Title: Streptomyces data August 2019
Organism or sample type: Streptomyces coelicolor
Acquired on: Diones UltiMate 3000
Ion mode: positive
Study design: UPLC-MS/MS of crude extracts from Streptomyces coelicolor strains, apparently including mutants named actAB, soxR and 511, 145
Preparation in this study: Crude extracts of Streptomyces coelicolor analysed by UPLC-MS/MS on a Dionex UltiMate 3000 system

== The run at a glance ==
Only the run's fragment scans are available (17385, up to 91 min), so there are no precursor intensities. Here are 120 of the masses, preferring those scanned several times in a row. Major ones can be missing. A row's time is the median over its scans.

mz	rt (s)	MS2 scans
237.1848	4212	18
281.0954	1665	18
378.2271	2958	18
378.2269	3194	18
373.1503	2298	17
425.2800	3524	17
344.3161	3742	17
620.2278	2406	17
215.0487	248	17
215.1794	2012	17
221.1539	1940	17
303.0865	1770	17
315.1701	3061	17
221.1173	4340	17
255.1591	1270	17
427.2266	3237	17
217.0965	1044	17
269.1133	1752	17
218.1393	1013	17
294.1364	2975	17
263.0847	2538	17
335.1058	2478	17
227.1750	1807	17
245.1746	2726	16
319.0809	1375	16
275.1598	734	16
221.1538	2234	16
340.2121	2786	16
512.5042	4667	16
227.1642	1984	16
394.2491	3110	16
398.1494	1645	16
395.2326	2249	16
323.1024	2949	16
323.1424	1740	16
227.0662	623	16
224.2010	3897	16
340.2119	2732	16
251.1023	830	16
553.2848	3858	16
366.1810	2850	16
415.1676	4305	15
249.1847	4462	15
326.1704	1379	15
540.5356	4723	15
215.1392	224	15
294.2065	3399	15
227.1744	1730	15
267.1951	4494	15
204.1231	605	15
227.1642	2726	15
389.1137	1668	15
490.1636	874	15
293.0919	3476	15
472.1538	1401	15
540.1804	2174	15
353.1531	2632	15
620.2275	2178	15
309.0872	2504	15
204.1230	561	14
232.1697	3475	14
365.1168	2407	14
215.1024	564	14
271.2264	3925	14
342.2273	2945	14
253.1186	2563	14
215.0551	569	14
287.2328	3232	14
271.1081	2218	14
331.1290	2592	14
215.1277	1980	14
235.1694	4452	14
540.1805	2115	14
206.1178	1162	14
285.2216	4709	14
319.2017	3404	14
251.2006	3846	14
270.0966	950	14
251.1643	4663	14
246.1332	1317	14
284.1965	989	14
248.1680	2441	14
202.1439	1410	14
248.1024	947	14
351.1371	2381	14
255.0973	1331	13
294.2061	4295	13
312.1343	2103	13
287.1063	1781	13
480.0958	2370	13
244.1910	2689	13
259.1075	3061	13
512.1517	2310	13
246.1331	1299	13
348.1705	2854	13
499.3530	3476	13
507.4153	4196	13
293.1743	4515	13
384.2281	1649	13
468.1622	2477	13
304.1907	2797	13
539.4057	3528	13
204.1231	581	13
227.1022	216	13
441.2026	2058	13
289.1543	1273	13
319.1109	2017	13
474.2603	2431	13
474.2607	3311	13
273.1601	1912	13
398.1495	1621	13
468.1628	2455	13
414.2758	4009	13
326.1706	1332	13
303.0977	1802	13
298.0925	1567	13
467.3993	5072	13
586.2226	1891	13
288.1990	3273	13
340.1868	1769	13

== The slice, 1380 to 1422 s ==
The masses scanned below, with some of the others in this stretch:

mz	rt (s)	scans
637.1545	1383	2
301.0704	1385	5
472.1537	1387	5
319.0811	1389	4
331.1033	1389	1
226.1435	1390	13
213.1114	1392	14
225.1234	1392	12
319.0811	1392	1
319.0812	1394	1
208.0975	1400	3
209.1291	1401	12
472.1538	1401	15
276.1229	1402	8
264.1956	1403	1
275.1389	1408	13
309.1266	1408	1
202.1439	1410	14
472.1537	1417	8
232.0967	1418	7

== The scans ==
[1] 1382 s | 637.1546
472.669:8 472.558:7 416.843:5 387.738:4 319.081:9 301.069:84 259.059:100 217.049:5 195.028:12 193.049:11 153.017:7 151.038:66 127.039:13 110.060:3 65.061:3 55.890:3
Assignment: Best ion formula, uncertain: C32H29O14+. (p = 0.89).
Peak assignments:
  127.039: C6H7O3+
  151.038: C8H7O3+
  153.017: C7H5O4+
  193.049: C10H9O4+
  195.028: C9H7O5+
  217.049: C12H9O4+
  259.059: C14H11O5+
  301.069: C16H13O6+
  319.081: C16H15O7+

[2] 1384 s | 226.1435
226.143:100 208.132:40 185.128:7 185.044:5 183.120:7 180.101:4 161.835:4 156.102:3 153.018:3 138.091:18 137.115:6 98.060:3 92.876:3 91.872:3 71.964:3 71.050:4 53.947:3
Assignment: C12H20NO3+; most likely C12H19NO3 as [M+H]+. No structure assigned. This scan alone may not settle the call. (p = 0.91).
Peak assignments:
  71.050: C4H7O+
  98.060: C5H8NO+
  138.091: C8H12NO+
  156.102: C8H14NO2+
  180.101: C10H14NO2+
  208.132: C12H18NO2+
  226.143: C12H20NO3+ precursor

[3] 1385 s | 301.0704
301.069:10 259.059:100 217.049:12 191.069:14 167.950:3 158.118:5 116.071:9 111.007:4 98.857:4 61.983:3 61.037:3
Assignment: Composition C16H13O6+; not identified further. (p = 1.00).
Peak assignments:
  217.049: C12H9O4+
  259.059: C14H11O5+
  301.069: C16H13O6+ precursor

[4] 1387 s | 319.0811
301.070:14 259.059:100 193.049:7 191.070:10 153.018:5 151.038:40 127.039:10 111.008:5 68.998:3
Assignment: Level 2: Octoketide 4b | C16H14O7 | [M+H]+ | c1c(O)cc2c(c1C)C(=O)CC(O)(Cc1cc(=O)cc(O)o1)O2 Isomers are not excluded. Belongs to Benzopyrans.
Peak assignments:
  68.998: C3HO2+
  111.008: C5H3O3+ from *c1cc(=O)cc(O)o1
  127.039: C6H7O3+ from *Cc1cc(=O)cc(O)o1
  151.038: C8H7O3+
  153.018: C7H5O4+
  191.070: C11H11O3+
  193.049: C10H9O4+ from *C1(O)CC(=O)c2c(C)cc(O)cc2O1
  259.059: C14H11O5+
  301.070: C16H13O6+

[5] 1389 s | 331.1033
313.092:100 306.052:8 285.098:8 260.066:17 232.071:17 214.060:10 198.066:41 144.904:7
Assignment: Best ion formula, uncertain: C15H15N4O5+. (p = 0.65).
Possible structures for C15H14N4O5 [M+H]+ (probability):
  0.12 Cn1nc(C(=O)O)c2cc(NC3=CC(=O)N(CCO)C3=O)ccc21
  0.88 other
Peak assignments:
  198.066: C11H8N3O+
  214.060: C11H8N3O2+
  232.071: C11H10N3O3+
  260.066: C12H10N3O4+
  285.098: C14H13N4O3+
  313.092: C15H13N4O4+

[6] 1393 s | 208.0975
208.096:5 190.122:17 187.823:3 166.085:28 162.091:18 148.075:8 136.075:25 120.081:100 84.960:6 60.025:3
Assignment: Likely N-acetylphenylalanine, CC(=O)NC(Cc1ccccc1)C(=O)O or a close isomer (C11H13NO3, [M+H]+). (p = 0.74). Likely class: Carboxylic acids and derivatives.
Possible structures for C11H13NO3 [M+H]+ (probability):
  0.46 N-acetylphenylalanine, CC(=O)NC(Cc1ccccc1)C(=O)O
  0.54 other
Peak assignments:
  120.081: C8H10N+
  136.075: C8H10NO+
  148.075: C9H10NO+
  162.091: C10H12NO+
  166.085: C9H12NO2+
  208.096: C11H14NO3+ precursor

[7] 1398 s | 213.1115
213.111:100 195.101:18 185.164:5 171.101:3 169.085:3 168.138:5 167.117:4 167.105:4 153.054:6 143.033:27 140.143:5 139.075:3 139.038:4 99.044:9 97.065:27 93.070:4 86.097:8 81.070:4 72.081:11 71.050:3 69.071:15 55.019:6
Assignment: Precursor loses H2O to 195.101, C2H2O to 171.101, CH2O2 to 167.105, C5H8O4 to 81.070. Small ions: 93.070 C7H9+, 81.070 C6H9+, 72.081 C4H10N+, 69.071 C5H9+, 55.019 C3H3O+. No confident formula. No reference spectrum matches.

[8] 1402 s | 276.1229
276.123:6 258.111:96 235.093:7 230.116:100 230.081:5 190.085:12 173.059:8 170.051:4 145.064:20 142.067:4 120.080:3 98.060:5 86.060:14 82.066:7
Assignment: C15H18NO4+; most likely C15H17NO4 as [M+H]+. No structure assigned. (p = 0.95).
Peak assignments:
  82.066: C5H8N+
  86.060: C4H8NO+
  98.060: C5H8NO+
  145.064: C10H9O+
  173.059: C11H9O2+
  190.085: C11H12NO2+
  230.081: C13H12NO3+
  230.116: C14H16NO2+
  258.111: C15H16NO3+
  276.123: C15H18NO4+ precursor

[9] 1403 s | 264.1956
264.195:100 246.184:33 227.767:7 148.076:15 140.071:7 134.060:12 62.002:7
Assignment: C16H26NO2+; most likely C16H25NO2 as [M+H]+. No structure assigned. (p = 0.92).
Peak assignments:
  62.002: C4N+
  134.060: C8H8NO+
  140.071: C7H10NO2+
  148.076: C9H10NO+
  246.184: C16H24NO+
  264.195: C16H26NO2+ precursor

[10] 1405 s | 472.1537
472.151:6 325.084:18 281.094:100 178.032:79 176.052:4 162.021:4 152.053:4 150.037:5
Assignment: Best ion formula, uncertain: C23H26N3O6S+. (p = 0.65).
Peak assignments:
  150.037: C8H8NS+
  162.021: C5H8NO3S+
  176.052: C10H10NS+
  178.032: C9H8NOS+
  472.151: C23H26N3O6S+ precursor

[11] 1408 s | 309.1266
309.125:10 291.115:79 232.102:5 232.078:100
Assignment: Best ion formula, uncertain: C15H21N2O3S+. (p = 0.85).
Peak assignments:
  232.078: C13H14NOS+
  232.102: C10H18NO3S+
  291.115: C15H19N2O2S+
  309.125: C15H21N2O3S+ precursor

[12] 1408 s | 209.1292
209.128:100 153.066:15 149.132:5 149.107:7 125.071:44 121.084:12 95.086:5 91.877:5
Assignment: Composition C11H17N2O2+; not identified further. (p = 0.97).
Peak assignments:
  95.086: C7H11+
  125.071: C6H9N2O+
  149.107: C9H13N2+
  153.066: C7H9N2O2+
  209.128: C11H17N2O2+ precursor

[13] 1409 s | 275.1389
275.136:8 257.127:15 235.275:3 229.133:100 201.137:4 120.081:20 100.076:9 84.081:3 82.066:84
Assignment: C15H19N2O3+; most likely C15H18N2O3 as [M+H]+. No structure assigned. (p = 0.97). Likely class: Carboxylic acids and derivatives.
Peak assignments:
  82.066: C5H8N+
  100.076: C5H10NO+
  120.081: C8H10N+
  229.133: C14H17N2O+
  257.127: C15H17N2O2+
  275.136: C15H19N2O3+ precursor

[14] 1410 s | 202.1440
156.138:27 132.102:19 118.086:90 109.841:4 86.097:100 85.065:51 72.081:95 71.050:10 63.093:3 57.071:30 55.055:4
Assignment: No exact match. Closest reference: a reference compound, CCCC(NC(=O)CC)C(=O)O ([M+H]+ 174.1125), shifted by +28.0313 (+C2H4). Likely C10H19NO3, observed as [M+H]+. The formula is firmer than the structure.
Peak assignments:
  55.055: C4H7+
  57.071: C4H9+
  71.050: C4H7O+
  72.081: C4H10N+
  85.065: C5H9O+
  86.097: C5H12N+
  118.086: C5H12NO2+
  132.102: C6H14NO2+
  156.138: C9H18NO+

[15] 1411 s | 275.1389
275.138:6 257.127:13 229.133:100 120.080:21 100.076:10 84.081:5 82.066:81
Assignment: C15H19N2O3+; most likely C15H18N2O3 as [M+H]+. No structure assigned. (p = 0.97). Likely class: Carboxylic acids and derivatives.
Peak assignments:
  82.066: C5H8N+
  84.081: C5H10N+
  100.076: C5H10NO+
  120.080: C8H10N+
  229.133: C14H17N2O+
  257.127: C15H17N2O2+
  275.138: C15H19N2O3+ precursor

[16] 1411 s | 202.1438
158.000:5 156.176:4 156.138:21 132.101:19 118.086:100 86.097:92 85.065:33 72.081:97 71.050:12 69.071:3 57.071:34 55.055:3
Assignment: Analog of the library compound (CCCC(NC(=O)CC)C(=O)O); mass difference +28.0313, +C2H4. That gives C10H19NO3 ([M+H]+). The link is tentative.
Peak assignments:
  55.055: C4H7+
  57.071: C4H9+
  69.071: C5H9+
  71.050: C4H7O+
  72.081: C4H10N+
  85.065: C5H9O+
  86.097: C5H12N+
  118.086: C5H12NO2+
  132.101: C6H14NO2+
  156.138: C9H18NO+

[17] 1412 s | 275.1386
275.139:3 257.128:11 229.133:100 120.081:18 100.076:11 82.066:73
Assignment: C15H19N2O3+; most likely C15H18N2O3 as [M+H]+. No structure assigned. (p = 0.97). Likely class: Carboxylic acids and derivatives.
Peak assignments:
  82.066: C5H8N+
  100.076: C5H10NO+
  120.081: C8H10N+
  229.133: C14H17N2O+
  257.128: C15H17N2O2+
  275.139: C15H19N2O3+ precursor

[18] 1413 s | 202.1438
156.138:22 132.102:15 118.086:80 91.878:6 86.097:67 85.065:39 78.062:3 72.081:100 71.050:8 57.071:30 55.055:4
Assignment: Level 3: related to the [M+H]+ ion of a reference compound, CCCC(NC(=O)CC)C(=O)O, with +C2H4 (+28.0313 Da). Formula C10H19NO3, [M+H]+. Treat the relationship as a lead only.
Peak assignments:
  55.055: C4H7+
  57.071: C4H9+
  71.050: C4H7O+
  72.081: C4H10N+
  85.065: C5H9O+
  86.097: C5H12N+
  118.086: C5H12NO2+
  132.102: C6H14NO2+
  156.138: C9H18NO+

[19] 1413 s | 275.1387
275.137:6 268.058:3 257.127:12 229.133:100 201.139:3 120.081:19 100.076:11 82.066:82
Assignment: C15H19N2O3+; most likely C15H18N2O3 as [M+H]+. No structure assigned. (p = 0.97). Likely class: Carboxylic acids and derivatives.
Peak assignments:
  82.066: C5H8N+
  100.076: C5H10NO+
  120.081: C8H10N+
  229.133: C14H17N2O+
  257.127: C15H17N2O2+
  275.137: C15H19N2O3+ precursor

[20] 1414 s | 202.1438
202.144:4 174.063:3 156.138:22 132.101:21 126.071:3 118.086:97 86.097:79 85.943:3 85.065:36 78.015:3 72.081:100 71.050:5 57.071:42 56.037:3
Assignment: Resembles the [M+H]+ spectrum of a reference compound (CCCC(NC(=O)CC)C(=O)O, m/z 174.1125); the precursor differs by +C2H4. That gives C10H19NO3 ([M+H]+). The link is tentative.
Peak assignments:
  57.071: C4H9+
  71.050: C4H7O+
  72.081: C4H10N+
  85.065: C5H9O+
  86.097: C5H12N+
  118.086: C5H12NO2+
  132.101: C6H14NO2+
  156.138: C9H18NO+
  202.144: C10H20NO3+ precursor

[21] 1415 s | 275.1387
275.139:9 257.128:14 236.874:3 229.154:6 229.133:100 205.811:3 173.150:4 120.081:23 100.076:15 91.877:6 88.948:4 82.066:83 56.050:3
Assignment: C15H19N2O3+; most likely C15H18N2O3 as [M+H]+. No structure assigned. (p = 0.97). Likely class: Carboxylic acids and derivatives.
Peak assignments:
  82.066: C5H8N+
  100.076: C5H10NO+
  120.081: C8H10N+
  229.133: C14H17N2O+
  257.128: C15H17N2O2+
  275.139: C15H19N2O3+ precursor

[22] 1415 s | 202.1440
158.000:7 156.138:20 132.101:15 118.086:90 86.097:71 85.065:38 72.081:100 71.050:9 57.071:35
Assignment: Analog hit: a known compound | CCCC(NC(=O)CC)C(=O)O | [M+H]+ | delta +28.0313 | +C2H4. Formula C10H19NO3, [M+H]+. The formula is firmer than the structure.
Peak assignments:
  57.071: C4H9+
  71.050: C4H7O+
  72.081: C4H10N+
  85.065: C5H9O+
  86.097: C5H12N+
  118.086: C5H12NO2+
  132.101: C6H14NO2+
  156.138: C9H18NO+

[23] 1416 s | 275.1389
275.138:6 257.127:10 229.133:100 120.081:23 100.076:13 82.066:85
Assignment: C15H19N2O3+; most likely C15H18N2O3 as [M+H]+. No structure assigned. (p = 0.97). Likely class: Carboxylic acids and derivatives.
Peak assignments:
  82.066: C5H8N+
  100.076: C5H10NO+
  120.081: C8H10N+
  229.133: C14H17N2O+
  257.127: C15H17N2O2+
  275.138: C15H19N2O3+ precursor

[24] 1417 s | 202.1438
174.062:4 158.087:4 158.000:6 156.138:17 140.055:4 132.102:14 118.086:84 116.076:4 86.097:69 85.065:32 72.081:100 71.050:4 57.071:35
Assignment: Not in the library, but it fragments like a known compound (CCCC(NC(=O)CC)C(=O)O) offset by +28.0313 = +C2H4. Ion C10H20NO3+, neutral C10H19NO3. Treat the relationship as a lead only.
Peak assignments:
  57.071: C4H9+
  71.050: C4H7O+
  72.081: C4H10N+
  85.065: C5H9O+
  86.097: C5H12N+
  118.086: C5H12NO2+
  132.102: C6H14NO2+
  156.138: C9H18NO+

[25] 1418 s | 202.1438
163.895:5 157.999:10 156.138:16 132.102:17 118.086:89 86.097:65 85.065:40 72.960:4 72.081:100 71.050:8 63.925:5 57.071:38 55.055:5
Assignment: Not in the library, but it fragments like a known compound (CCCC(NC(=O)CC)C(=O)O) offset by +28.0313 = +C2H4. Formula C10H19NO3, [M+H]+. The scaffold is a hypothesis.
Peak assignments:
  55.055: C4H7+
  57.071: C4H9+
  71.050: C4H7O+
  72.081: C4H10N+
  85.065: C5H9O+
  86.097: C5H12N+
  118.086: C5H12NO2+
  132.102: C6H14NO2+
  156.138: C9H18NO+

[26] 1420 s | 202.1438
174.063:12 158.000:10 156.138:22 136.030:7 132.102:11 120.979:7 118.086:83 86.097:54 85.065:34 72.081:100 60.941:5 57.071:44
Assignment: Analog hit: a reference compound | CCCC(NC(=O)CC)C(=O)O | [M+H]+ | delta +28.0313 | +C2H4. That gives C10H19NO3 ([M+H]+). The scaffold is a hypothesis.
Peak assignments:
  57.071: C4H9+
  72.081: C4H10N+
  85.065: C5H9O+
  86.097: C5H12N+
  118.086: C5H12NO2+
  132.102: C6H14NO2+
  156.138: C9H18NO+

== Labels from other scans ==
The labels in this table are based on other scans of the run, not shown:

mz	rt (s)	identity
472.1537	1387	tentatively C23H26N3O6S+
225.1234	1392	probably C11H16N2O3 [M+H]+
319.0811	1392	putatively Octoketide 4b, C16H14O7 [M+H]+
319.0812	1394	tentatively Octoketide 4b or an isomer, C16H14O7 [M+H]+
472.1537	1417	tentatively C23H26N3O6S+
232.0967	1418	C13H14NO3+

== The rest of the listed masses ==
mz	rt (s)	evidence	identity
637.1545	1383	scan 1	tentatively C32H29O14+
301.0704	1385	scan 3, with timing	probably [M+H-H2O]+ of the molecule that gives 319.0811 (putatively Octoketide 4b)
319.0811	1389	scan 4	putatively Octoketide 4b, C16H14O7 [M+H]+
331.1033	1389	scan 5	tentatively C15H15N4O5+
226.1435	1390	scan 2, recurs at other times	probably C12H19NO3 [M+H]+ (perhaps background, or a peak's tail)
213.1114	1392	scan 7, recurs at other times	unknown (perhaps background, or a peak's tail)
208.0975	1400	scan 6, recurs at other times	likely N-acetylphenylalanine or an isomer, C11H13NO3 [M+H]+ (perhaps background, or a peak's tail)
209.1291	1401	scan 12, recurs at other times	C11H17N2O2+ (perhaps background, or a peak's tail)
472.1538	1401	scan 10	tentatively C23H26N3O6S+
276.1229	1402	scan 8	probably C15H17NO4 [M+H]+
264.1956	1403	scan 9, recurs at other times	probably C16H25NO2 [M+H]+ (perhaps background, or a peak's tail)
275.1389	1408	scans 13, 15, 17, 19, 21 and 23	probably C15H18N2O3 [M+H]+
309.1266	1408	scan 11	tentatively C15H21N2O3S+
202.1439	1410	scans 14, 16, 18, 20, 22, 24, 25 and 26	probably C10H19NO3 [M+H]+

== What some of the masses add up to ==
- At 1389 s, 2 masses probably come from one molecule, putatively Octoketide 4b (C16H14O7): 319.0811 [M+H]+ and 301.0704 [M+H-H2O]+.